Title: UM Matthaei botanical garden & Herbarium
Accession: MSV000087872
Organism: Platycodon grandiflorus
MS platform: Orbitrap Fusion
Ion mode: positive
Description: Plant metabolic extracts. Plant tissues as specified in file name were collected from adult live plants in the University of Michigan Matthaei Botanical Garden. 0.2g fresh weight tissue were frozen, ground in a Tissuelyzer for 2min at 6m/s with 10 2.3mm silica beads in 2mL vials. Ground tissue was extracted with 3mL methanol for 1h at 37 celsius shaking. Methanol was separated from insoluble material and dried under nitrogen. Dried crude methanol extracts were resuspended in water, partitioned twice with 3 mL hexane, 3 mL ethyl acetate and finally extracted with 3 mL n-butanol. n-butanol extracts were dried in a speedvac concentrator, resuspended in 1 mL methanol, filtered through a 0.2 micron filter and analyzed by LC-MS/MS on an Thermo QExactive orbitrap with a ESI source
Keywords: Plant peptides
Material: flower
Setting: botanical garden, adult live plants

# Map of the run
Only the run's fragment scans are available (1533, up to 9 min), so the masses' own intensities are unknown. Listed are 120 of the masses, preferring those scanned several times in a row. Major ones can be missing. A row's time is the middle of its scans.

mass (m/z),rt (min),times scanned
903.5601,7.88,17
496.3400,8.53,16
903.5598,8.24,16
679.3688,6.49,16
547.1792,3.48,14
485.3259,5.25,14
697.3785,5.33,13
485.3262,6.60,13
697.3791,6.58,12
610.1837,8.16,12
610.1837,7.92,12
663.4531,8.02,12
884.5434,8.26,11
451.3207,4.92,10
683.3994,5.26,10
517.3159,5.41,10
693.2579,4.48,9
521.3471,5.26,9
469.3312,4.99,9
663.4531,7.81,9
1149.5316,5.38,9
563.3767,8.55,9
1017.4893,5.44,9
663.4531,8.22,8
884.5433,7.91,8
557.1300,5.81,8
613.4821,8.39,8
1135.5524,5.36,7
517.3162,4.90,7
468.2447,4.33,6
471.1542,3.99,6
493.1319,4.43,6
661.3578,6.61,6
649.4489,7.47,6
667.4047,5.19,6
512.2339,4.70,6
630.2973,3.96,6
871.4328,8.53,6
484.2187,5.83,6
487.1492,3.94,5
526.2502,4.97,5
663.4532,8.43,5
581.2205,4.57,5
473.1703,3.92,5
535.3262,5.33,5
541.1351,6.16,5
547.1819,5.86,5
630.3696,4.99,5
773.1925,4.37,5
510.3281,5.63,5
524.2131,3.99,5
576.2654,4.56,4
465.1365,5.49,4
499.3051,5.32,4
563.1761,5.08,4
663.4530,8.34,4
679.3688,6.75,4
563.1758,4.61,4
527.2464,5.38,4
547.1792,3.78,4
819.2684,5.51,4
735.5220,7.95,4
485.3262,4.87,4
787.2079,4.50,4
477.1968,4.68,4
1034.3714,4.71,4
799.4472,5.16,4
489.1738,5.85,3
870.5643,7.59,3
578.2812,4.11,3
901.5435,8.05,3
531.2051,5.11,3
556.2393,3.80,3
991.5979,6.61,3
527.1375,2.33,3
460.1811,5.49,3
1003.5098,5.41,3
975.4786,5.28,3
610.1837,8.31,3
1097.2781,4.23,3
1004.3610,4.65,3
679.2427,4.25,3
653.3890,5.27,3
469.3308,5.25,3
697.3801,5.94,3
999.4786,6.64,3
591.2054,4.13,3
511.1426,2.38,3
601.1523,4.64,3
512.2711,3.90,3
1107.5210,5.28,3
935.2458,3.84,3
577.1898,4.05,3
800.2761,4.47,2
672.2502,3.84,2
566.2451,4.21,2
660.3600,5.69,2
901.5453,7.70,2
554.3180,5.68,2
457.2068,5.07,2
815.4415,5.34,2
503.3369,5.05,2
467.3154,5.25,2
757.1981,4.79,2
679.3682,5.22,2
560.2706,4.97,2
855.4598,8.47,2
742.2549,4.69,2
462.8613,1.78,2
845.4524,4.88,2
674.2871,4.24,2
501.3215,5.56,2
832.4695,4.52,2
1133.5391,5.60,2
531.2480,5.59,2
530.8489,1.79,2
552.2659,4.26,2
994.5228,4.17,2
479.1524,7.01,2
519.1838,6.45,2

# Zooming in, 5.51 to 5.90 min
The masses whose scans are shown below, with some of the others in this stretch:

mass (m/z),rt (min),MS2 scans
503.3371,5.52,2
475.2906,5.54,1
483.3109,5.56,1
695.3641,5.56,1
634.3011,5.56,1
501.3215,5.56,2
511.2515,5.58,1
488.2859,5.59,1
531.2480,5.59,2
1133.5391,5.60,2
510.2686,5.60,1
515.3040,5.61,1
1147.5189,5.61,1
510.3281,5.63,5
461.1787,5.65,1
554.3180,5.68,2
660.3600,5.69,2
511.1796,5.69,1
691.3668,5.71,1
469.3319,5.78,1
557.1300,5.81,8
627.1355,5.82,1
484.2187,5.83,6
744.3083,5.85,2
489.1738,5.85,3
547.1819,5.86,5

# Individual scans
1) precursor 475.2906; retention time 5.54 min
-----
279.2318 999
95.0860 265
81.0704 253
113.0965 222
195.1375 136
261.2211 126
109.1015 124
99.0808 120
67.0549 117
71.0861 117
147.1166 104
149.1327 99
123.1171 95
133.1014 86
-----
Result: Tentative formulas, best first: C24H43O9+ 0.81. If right, neutral C24H42O9, [M+H]+. Under C24H43O9+: assigned ions: 279.2318 C18H31O2+, 261.2211 C18H29O+, 195.1375 C12H19O2+, 149.1327 C11H17+, 147.1166 C11H15+, 133.1014 C10H13+, 123.1171 C9H15+, 113.0965 C7H13O+, 109.1015 C8H13+, 99.0808 C6H11O+, 95.0860 C7H11+, 81.0704 C6H9+, 71.0861 C5H11+, 67.0549 C5H7+.

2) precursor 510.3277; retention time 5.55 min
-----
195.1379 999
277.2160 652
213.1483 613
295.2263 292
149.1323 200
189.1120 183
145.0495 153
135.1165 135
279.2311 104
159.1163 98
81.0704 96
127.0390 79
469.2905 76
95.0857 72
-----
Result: C24H48NO10+; most likely C24H44O10 as [M+NH4]+. No structure assigned. Confidence 0.94. Likely class: Fatty Acyls.
Annotated peaks:
  81.0704: C6H9+
  95.0857: C7H11+
  127.0390: C6H7O3+
  135.1165: C10H15+
  145.0495: C6H9O4+
  149.1323: C11H17+
  159.1163: C12H15+
  189.1120: C9H17O4+
  195.1379: C12H19O2+
  213.1483: C12H21O3+
  277.2160: C18H29O2+
  279.2311: C18H31O2+

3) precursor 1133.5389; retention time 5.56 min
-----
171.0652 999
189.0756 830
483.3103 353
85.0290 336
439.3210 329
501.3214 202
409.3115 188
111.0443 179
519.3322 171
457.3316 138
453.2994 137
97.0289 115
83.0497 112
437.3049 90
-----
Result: Tentatively Ageratoside A4, CC(=O)OC1C(C)OC(OC2C(OC(=O)C34CCC(C)(C)CC3C3=CCC5C6(C)CC(O)C(OC7OC(CO)C(O)C(O)C7O)C(C)(C(=O)O)C6CCC5(C)C3(C)CC4O)OCC(O)C2O)C(O)C1OC1OCC(O)C(O)C1O or a related isomer (C54H84O25, [M+H]+). Confidence 0.52. Likely class: Prenol lipids.
Annotated peaks:
  83.0497: C5H7O+
  85.0290: C4H5O2+
  97.0289: C5H5O2+
  111.0443: C6H7O2+
  171.0652: C8H11O4+
  189.0756: C8H13O5+
  409.3115: C28H41O2+
  437.3049: C29H41O3+
  439.3210: C29H43O3+
  453.2994: C29H41O4+
  457.3316: C29H45O4+
  483.3103: C30H43O5+
  501.3214: C30H45O6+
  519.3322: C30H47O7+

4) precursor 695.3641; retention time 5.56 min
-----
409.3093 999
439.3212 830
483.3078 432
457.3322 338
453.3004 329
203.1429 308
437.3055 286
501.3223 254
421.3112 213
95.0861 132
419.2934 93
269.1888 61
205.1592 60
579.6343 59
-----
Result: Best ion formula, uncertain: C36H55O13+. Confidence 0.87.
Annotated peaks:
  95.0861: C7H11+
  203.1429: C14H19O+
  205.1592: C14H21O+
  269.1888: C19H25O+
  409.3093: C28H41O2+
  419.2934: C29H39O2+
  421.3112: C29H41O2+
  437.3055: C29H41O3+
  439.3212: C29H43O3+
  453.3004: C29H41O4+
  457.3322: C29H45O4+
  501.3223: C30H45O6+

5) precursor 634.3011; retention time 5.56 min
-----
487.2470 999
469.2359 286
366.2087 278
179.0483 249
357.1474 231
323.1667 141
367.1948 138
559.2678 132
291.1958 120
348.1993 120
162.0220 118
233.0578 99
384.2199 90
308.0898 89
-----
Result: C28H48N3O11S+; most likely C28H47N3O11S as [M+H]+. No structure assigned. Confidence 0.81.
Annotated peaks:
  162.0220: C5H8NO3S+
  291.1958: C18H27O3+
  308.0898: C10H18N3O6S+
  323.1667: C18H27O3S+
  348.1993: C20H30NO2S+
  357.1474: C16H25N2O5S+
  366.2087: C20H32NO3S+
  384.2199: C20H34NO4S+
  469.2359: C23H37N2O6S+
  487.2470: C23H39N2O7S+
  559.2678: C26H43N2O9S+ loss of C2H5NO2

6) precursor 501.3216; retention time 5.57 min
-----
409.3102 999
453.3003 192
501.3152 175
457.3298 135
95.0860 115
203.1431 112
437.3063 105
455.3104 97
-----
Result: C30H45O6+; most likely C30H44O6 as [M+H]+. No structure assigned. Confidence 0.73.
Annotated peaks:
  95.0860: C7H11+
  203.1431: C14H19O+
  409.3102: C28H41O2+ loss of C2H4O4
  437.3063: C29H41O3+ loss of CH2O2 + H2O
  453.3003: C29H41O4+ loss of CH4O2
  457.3298: C29H45O4+ loss of CO2
  501.3152: C30H45O6+ precursor

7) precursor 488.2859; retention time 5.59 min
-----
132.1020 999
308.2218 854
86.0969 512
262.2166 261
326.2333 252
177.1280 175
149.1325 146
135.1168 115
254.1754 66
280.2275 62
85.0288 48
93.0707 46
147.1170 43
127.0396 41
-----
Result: C24H42NO9+; most likely C24H41NO9 as [M+H]+. No structure assigned. Confidence 0.81. Likely class: Carboxylic acids and derivatives.
Annotated peaks:
  85.0288: C4H5O2+
  86.0969: C5H12N+
  93.0707: C7H9+
  127.0396: C6H7O3+
  132.1020: C6H14NO2+
  135.1168: C10H15+
  147.1170: C11H15+
  149.1325: C11H17+
  177.1280: C12H17O+
  254.1754: C14H24NO3+
  262.2166: C17H28NO+
  280.2275: C17H30NO2+
  308.2218: C18H30NO3+
  326.2333: C18H32NO4+

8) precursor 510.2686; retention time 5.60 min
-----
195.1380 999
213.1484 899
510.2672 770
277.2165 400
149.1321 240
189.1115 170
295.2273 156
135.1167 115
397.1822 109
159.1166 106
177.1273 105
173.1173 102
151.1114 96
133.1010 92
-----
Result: Elutes with scan 7, and the two masses fit one molecule, C24H41NO9, as [M+H]+ there and [M+Na]+ here. Without that clue: Best ion formula, uncertain: C26H40NO9+. A better scan would help confirm this. Confidence 0.71.
Annotated peaks:
  133.1010: C10H13+
  135.1167: C10H15+
  149.1321: C11H17+
  151.1114: C10H15O+
  159.1166: C12H15+
  173.1173: C9H17O3+
  177.1273: C12H17O+
  189.1115: C9H17O4+
  195.1380: C12H19O2+
  213.1484: C12H21O3+
  277.2165: C18H29O2+
  295.2273: C18H31O3+
  510.2672: C26H40NO9+ precursor

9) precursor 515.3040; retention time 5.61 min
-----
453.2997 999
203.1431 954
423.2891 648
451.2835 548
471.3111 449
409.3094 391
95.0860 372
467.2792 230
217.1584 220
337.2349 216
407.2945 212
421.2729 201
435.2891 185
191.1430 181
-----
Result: Small ions: 95.0860 C7H11+.

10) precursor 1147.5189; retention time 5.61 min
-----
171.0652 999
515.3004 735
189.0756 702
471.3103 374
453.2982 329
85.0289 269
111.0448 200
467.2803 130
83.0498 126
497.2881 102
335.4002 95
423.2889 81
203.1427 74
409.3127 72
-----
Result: Best ion formula, uncertain: C54H83O26+. Confidence 0.64.
Annotated peaks:
  83.0498: C5H7O+
  85.0289: C4H5O2+
  111.0448: C6H7O2+
  171.0652: C8H11O4+
  189.0756: C8H13O5+
  203.1427: C14H19O+
  423.2889: C28H39O3+
  453.2982: C29H41O4+
  467.2803: C29H39O5+
  471.3103: C29H43O5+
  497.2881: C30H41O6+
  515.3004: C30H43O7+

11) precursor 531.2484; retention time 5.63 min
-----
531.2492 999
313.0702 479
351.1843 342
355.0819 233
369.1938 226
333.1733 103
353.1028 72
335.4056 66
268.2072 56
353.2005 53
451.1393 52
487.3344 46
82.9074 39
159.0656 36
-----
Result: Mass differences fit C6H10O5 to 369.1938, C6H12O6 to 351.1843.

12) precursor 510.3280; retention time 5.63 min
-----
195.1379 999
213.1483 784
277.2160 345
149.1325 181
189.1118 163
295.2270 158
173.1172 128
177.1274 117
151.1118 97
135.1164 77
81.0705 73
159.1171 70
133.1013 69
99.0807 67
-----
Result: C24H48NO10+; most likely C24H44O10 as [M+NH4]+. No structure assigned. Confidence 0.96. Likely class: Fatty Acyls.
Annotated peaks:
  81.0705: C6H9+
  99.0807: C6H11O+
  133.1013: C10H13+
  135.1164: C10H15+
  149.1325: C11H17+
  151.1118: C10H15O+
  159.1171: C12H15+
  173.1172: C9H17O3+
  177.1274: C12H17O+
  189.1118: C9H17O4+
  195.1379: C12H19O2+
  213.1483: C12H21O3+
  277.2160: C18H29O2+

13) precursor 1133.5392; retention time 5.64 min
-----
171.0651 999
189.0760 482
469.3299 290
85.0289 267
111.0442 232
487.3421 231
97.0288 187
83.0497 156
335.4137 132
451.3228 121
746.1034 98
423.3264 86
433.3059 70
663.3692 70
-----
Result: Tentatively Ageratoside A4, CC(=O)OC1C(C)OC(OC2C(OC(=O)C34CCC(C)(C)CC3C3=CCC5C6(C)CC(O)C(OC7OC(CO)C(O)C(O)C7O)C(C)(C(=O)O)C6CCC5(C)C3(C)CC4O)OCC(O)C2O)C(O)C1OC1OCC(O)C(O)C1O or a related isomer (C54H84O25, [M+H]+). Confidence 0.51. Likely class: Prenol lipids.
Chance of each structure for C54H84O25 [M+H]+:
  7% Ageratoside A4, CC(=O)OC1C(C)OC(OC2C(OC(=O)C34CCC(C)(C)CC3C3=CCC5C6(C)CC(O)C(OC7OC(CO)C(O)C(O)C7O)C(C)(C(=O)O)C6CCC5(C)C3(C)CC4O)OCC(O)C2O)C(O)C1OC1OCC(O)C(O)C1O
  4% Ageratoside A5, CC(=O)OC1C(C)OC(OC2C(OC(=O)C34CCC(C)(C)CC3C3=CCC5C6(C)CC(O)C(OC7OC(CO)C(O)C(O)C7O)C(C)(C(=O)O)C6CCC5(C)C3(C)CC4O)OCC(O)C2O)C(O)C1OC1OCC(O)(CO)C1O
  89% none of these
Annotated peaks:
  83.0497: C5H7O+
  85.0289: C4H5O2+
  97.0288: C5H5O2+
  111.0442: C6H7O2+
  171.0651: C8H11O4+
  189.0760: C8H13O5+
  423.3264: C29H43O2+
  451.3228: C30H43O3+
  469.3299: C30H45O4+
  487.3421: C30H47O5+

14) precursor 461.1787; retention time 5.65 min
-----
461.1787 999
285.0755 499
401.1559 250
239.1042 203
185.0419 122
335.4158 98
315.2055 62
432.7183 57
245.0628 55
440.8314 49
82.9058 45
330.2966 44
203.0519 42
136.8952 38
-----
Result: Best ion formula, uncertain: C22H30NaO9+.

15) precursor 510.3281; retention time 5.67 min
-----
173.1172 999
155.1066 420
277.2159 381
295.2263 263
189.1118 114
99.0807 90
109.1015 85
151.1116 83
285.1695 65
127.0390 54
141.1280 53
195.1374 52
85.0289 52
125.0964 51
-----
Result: C24H48NO10+; most likely C24H44O10 as [M+NH4]+. No structure assigned. Confidence 0.92.
Annotated peaks:
  85.0289: C4H5O2+
  99.0807: C6H11O+
  109.1015: C8H13+
  125.0964: C8H13O+
  127.0390: C6H7O3+
  141.1280: C9H17O+
  151.1116: C10H15O+
  155.1066: C9H15O2+
  173.1172: C9H17O3+
  189.1118: C9H17O4+
  195.1374: C12H19O2+
  277.2159: C18H29O2+

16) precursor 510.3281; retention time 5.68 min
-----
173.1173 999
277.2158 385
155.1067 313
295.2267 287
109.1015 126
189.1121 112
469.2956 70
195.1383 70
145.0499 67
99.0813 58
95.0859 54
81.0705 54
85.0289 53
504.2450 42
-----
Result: C24H48NO10+; most likely C24H44O10 as [M+NH4]+. No structure assigned. Confidence 0.93.
Annotated peaks:
  81.0705: C6H9+
  85.0289: C4H5O2+
  95.0859: C7H11+
  99.0813: C6H11O+
  109.1015: C8H13+
  145.0499: C6H9O4+
  155.1067: C9H15O2+
  173.1173: C9H17O3+
  189.1121: C9H17O4+
  195.1383: C12H19O2+
  277.2158: C18H29O2+

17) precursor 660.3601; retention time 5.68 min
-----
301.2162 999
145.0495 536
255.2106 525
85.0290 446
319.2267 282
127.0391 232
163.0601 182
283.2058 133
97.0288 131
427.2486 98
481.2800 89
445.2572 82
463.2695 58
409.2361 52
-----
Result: Tentatively Steviolbioside, C=C1CC23CCC4C(C)(C(=O)O)CCCC4(C)C2CCC1(OC1OC(CO)C(O)C(O)C1OC1OC(CO)C(O)C(O)C1O)C3 or a related isomer (C32H50O13, [M+NH4]+). Confidence 0.69.
Chance of each structure for C32H50O13 [M+NH4]+:
  24% Steviolbioside, C=C1CC23CCC4C(C)(C(=O)O)CCCC4(C)C2CCC1(OC1OC(CO)C(O)C(O)C1OC1OC(CO)C(O)C(O)C1O)C3
  76% none of these
Annotated peaks:
  85.0290: C4H5O2+
  97.0288: C5H5O2+
  127.0391: C6H7O3+
  145.0495: C6H9O4+
  163.0601: C6H11O5+
  255.2106: C19H27+
  283.2058: C20H27O+
  301.2162: C20H29O2+
  319.2267: C20H31O3+
  463.2695: C26H39O7+
  481.2800: C26H41O8+

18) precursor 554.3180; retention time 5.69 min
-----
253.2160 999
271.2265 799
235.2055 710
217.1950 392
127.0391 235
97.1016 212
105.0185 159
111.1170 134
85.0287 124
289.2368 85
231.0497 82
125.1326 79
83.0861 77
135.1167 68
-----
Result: C25H48NO12+; most likely C25H44O12 as [M+NH4]+. No structure assigned. Confidence 0.99.
Annotated peaks:
  83.0861: C6H11+
  85.0287: C4H5O2+
  97.1016: C7H13+
  105.0185: C3H5O4+
  111.1170: C8H15+
  125.1326: C9H17+
  127.0391: C6H7O3+
  135.1167: C10H15+
  217.1950: C16H25+
  231.0497: C9H11O7+
  235.2055: C16H27O+
  253.2160: C16H29O2+
  271.2265: C16H31O3+
  289.2368: C16H33O4+

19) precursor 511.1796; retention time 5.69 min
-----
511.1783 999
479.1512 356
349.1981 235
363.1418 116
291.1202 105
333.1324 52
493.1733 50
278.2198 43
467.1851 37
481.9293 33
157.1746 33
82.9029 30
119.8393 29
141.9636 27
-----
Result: Best ion formula, uncertain: C22H32NaO12+. Confidence 0.61.
Annotated peaks:
  291.1202: C14H20NaO5+
  349.1981: C18H30NaO5+
  363.1418: C17H24NaO7+
  479.1512: C21H28NaO11+ loss of CH4O
  511.1783: C22H32NaO12+ precursor

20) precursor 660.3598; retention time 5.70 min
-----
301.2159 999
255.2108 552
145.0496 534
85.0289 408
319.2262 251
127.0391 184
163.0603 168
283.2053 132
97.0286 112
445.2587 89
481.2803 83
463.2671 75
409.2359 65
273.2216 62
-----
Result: Tentatively Steviolbioside, C=C1CC23CCC4C(C)(C(=O)O)CCCC4(C)C2CCC1(OC1OC(CO)C(O)C(O)C1OC1OC(CO)C(O)C(O)C1O)C3 or a related isomer (C32H50O13, [M+NH4]+). Confidence 0.69.
Chance of each structure for C32H50O13 [M+NH4]+:
  24% Steviolbioside, C=C1CC23CCC4C(C)(C(=O)O)CCCC4(C)C2CCC1(OC1OC(CO)C(O)C(O)C1OC1OC(CO)C(O)C(O)C1O)C3
  76% none of these
Annotated peaks:
  85.0289: C4H5O2+
  97.0286: C5H5O2+
  127.0391: C6H7O3+
  145.0496: C6H9O4+
  163.0603: C6H11O5+
  255.2108: C19H27+
  273.2216: C19H29O+
  283.2053: C20H27O+
  301.2159: C20H29O2+
  319.2262: C20H31O3+
  463.2671: C26H39O7+
  481.2803: C26H41O8+

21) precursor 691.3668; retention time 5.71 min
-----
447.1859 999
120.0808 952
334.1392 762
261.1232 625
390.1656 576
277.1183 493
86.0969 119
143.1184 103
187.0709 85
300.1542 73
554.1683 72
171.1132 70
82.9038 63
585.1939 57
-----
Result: Small ions: 143.1184 C7H15N2O+, 120.0808 C8H10N+, 86.0969 C5H12N+.

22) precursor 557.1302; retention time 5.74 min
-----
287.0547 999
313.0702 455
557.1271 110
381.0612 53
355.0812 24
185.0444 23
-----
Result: Tentative formulas, best first: C27H25O13+ 0.67; C28H21N4O9+ 0.10. Under C27H25O13+: fragment formulas: 381.0612 C20H13O8+, 313.0702 C17H13O6+, 287.0547 C15H11O6+.

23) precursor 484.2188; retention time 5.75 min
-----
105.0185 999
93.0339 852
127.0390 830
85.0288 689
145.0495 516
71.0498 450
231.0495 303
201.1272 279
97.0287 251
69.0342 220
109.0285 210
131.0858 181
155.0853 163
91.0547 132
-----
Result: C23H34NO10+; most likely C23H30O10 as [M+NH4]+. No structure assigned. Confidence 0.99.
Annotated peaks:
  69.0342: C4H5O+
  71.0498: C4H7O+
  85.0288: C4H5O2+
  91.0547: C7H7+
  93.0339: C6H5O+
  97.0287: C5H5O2+
  105.0185: C3H5O4+
  109.0285: C6H5O2+
  127.0390: C6H7O3+
  131.0858: C10H11+
  145.0495: C6H9O4+
  155.0853: C12H11+
  201.1272: C14H17O+
  231.0495: C9H11O7+

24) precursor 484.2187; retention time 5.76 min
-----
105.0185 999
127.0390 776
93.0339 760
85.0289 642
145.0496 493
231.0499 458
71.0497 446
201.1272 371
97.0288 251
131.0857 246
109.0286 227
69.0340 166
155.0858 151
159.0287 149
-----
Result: C23H34NO10+; most likely C23H30O10 as [M+NH4]+. No structure assigned. Confidence 0.99.
Annotated peaks:
  69.0340: C4H5O+
  71.0497: C4H7O+
  85.0289: C4H5O2+
  93.0339: C6H5O+
  97.0288: C5H5O2+
  105.0185: C3H5O4+
  109.0286: C6H5O2+
  127.0390: C6H7O3+
  131.0857: C10H11+
  145.0496: C6H9O4+
  155.0858: C12H11+
  159.0287: C6H7O5+
  201.1272: C14H17O+
  231.0499: C9H11O7+

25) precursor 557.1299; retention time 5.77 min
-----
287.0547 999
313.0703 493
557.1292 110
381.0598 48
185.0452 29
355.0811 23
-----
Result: Tentative formulas, best first: C27H25O13+ 0.88. Under C27H25O13+: assigned product ions: 381.0598 C20H13O8+, 313.0703 C17H13O6+, 287.0547 C15H11O6+.

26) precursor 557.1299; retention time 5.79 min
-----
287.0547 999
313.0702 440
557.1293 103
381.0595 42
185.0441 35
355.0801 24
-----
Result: Tentative formulas, best first: C27H25O13+ 0.83. Under C27H25O13+: peaks explained: 381.0595 C20H13O8+, 313.0702 C17H13O6+, 287.0547 C15H11O6+.

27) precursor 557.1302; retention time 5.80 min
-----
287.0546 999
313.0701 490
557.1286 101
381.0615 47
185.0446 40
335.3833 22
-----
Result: Tentative formulas, best first: C27H25O13+ 0.56. Under C27H25O13+: assigned ions: 381.0615 C20H13O8+, 313.0701 C17H13O6+, 287.0546 C15H11O6+.

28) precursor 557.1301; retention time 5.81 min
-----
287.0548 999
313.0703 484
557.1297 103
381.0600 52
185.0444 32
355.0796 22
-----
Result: Tentative formulas, best first: C27H25O13+ 0.85; C19H31N2O13P2+ 0.10. Under C27H25O13+: fragments: 381.0600 C20H13O8+, 313.0703 C17H13O6+, 287.0548 C15H11O6+.

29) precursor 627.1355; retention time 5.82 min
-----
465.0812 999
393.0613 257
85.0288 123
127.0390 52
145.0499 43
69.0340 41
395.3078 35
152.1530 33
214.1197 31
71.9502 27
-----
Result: Best ion formula, uncertain: C30H27O15+. Confidence 0.82.
Annotated peaks:
  69.0340: C4H5O+
  85.0288: C4H5O2+
  127.0390: C6H7O3+
  145.0499: C6H9O4+
  393.0613: C21H13O8+
  465.0812: C24H17O10+

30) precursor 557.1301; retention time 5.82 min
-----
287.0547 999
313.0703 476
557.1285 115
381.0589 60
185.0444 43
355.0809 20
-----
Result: Tentative formulas, best first: C27H25O13+ 0.84. Under C27H25O13+: fragments: 381.0589 C20H13O8+, 313.0703 C17H13O6+, 287.0547 C15H11O6+, 185.0444 C8H9O5+.

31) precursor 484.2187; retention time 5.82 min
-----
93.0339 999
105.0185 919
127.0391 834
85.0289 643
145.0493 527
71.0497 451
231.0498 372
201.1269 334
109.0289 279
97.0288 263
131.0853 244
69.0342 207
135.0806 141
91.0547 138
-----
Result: C23H34NO10+; most likely C23H30O10 as [M+NH4]+. No structure assigned. Confidence 0.99.
Annotated peaks:
  69.0342: C4H5O+
  71.0497: C4H7O+
  85.0289: C4H5O2+
  91.0547: C7H7+
  93.0339: C6H5O+
  97.0288: C5H5O2+
  105.0185: C3H5O4+
  109.0289: C6H5O2+
  127.0391: C6H7O3+
  131.0853: C10H11+
  135.0806: C9H11O+
  145.0493: C6H9O4+
  201.1269: C14H17O+
  231.0498: C9H11O7+

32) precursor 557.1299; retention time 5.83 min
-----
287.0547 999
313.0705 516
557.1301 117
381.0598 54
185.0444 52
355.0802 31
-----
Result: Tentative formulas, best first: C27H25O13+ 0.86. Under C27H25O13+: assigned ions: 381.0598 C20H13O8+, 313.0705 C17H13O6+, 287.0547 C15H11O6+, 185.0444 C8H9O5+.

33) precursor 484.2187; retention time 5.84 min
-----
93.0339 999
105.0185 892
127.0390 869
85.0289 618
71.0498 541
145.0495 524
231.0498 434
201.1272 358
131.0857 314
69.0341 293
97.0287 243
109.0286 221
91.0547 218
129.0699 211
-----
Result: C23H34NO10+; most likely C23H30O10 as [M+NH4]+. No structure assigned. Confidence 0.99.
Annotated peaks:
  69.0341: C4H5O+
  71.0498: C4H7O+
  85.0289: C4H5O2+
  91.0547: C7H7+
  93.0339: C6H5O+
  97.0287: C5H5O2+
  105.0185: C3H5O4+
  109.0286: C6H5O2+
  127.0390: C6H7O3+
  129.0699: C10H9+
  131.0857: C10H11+
  145.0495: C6H9O4+
  201.1272: C14H17O+
  231.0498: C9H11O7+

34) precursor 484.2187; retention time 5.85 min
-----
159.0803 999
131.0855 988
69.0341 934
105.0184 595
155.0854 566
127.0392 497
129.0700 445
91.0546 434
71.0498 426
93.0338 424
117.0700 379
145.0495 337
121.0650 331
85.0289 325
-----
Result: C23H34NO10+; most likely C23H30O10 as [M+NH4]+. No structure assigned. Confidence 0.97.
Annotated peaks:
  69.0341: C4H5O+
  71.0498: C4H7O+
  85.0289: C4H5O2+
  91.0546: C7H7+
  93.0338: C6H5O+
  105.0184: C3H5O4+
  117.0700: C9H9+
  121.0650: C8H9O+
  127.0392: C6H7O3+
  129.0700: C10H9+
  131.0855: C10H11+
  145.0495: C6H9O4+
  155.0854: C12H11+
  159.0803: C11H11O+

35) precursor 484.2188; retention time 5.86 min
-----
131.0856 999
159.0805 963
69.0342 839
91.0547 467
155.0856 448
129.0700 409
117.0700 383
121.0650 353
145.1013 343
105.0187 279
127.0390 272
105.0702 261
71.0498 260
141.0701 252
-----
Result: C23H34NO10+; most likely C23H30O10 as [M+NH4]+. No structure assigned. Confidence 0.96.
Annotated peaks:
  69.0342: C4H5O+
  71.0498: C4H7O+
  91.0547: C7H7+
  105.0187: C3H5O4+
  105.0702: C8H9+
  117.0700: C9H9+
  121.0650: C8H9O+
  127.0390: C6H7O3+
  129.0700: C10H9+
  131.0856: C10H11+
  141.0701: C11H9+
  145.1013: C11H13+
  155.0856: C12H11+
  159.0805: C11H11O+

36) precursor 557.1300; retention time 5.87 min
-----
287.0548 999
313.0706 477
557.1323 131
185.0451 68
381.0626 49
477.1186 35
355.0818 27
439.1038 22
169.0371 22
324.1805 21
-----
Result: Best ion formula, uncertain: C25H26NaO13+. A better scan would help confirm this. Confidence 0.51.
Annotated peaks:
  185.0451: C8H9O5+
  287.0548: C15H11O6+
  313.0706: C17H13O6+
  381.0626: C11H18NaO13+
  557.1323: C25H26NaO13+ precursor

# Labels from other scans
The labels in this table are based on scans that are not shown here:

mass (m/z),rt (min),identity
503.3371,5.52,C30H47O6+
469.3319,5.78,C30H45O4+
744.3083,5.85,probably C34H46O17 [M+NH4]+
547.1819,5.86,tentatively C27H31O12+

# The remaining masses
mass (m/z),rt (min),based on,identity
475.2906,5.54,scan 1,not assigned
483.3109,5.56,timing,probably [M+H-H2O]+ of the molecule that gives 501.3215 (C30H44O6)
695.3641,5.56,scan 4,tentatively C36H55O13+
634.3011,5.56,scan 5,probably C28H47N3O11S [M+H]+
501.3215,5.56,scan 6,probably C30H44O6 [M+H]+
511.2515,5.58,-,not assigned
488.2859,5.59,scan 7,probably C24H41NO9 [M+H]+
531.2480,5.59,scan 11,not assigned
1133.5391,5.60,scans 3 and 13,"tentatively Ageratoside A4 or an isomer, C54H84O25 [M+H]+"
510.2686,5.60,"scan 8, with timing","tentatively C26H40NO9+, though it may just be [M+Na]+ of the molecule that gives 488.2859 (C24H41NO9)"
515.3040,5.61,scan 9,not assigned
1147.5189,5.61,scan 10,tentatively C54H83O26+
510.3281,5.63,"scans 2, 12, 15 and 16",probably C24H44O10 [M+NH4]+
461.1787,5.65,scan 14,tentatively C22H30NaO9+
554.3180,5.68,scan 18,probably C25H44O12 [M+NH4]+
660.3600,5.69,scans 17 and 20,"tentatively Steviolbioside or an isomer, C32H50O13 [M+NH4]+"
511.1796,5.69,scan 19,tentatively C22H32NaO12+
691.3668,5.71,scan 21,not assigned
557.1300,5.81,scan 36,tentatively C25H26NaO13+
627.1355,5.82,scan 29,tentatively C30H27O15+
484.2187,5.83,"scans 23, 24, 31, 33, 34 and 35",probably C23H30O10 [M+NH4]+
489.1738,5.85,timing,probably [M+Na]+ of the molecule that gives 484.2187 (C23H30O10)

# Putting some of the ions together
- At 5.56 min, 2 masses probably come from one molecule, C30H44O6: 501.3215 [M+H]+ and 483.3109 [M+H-H2O]+.
- At 5.83 min, 2 masses probably come from one molecule, C23H30O10: 484.2187 [M+NH4]+ and 489.1738 [M+Na]+.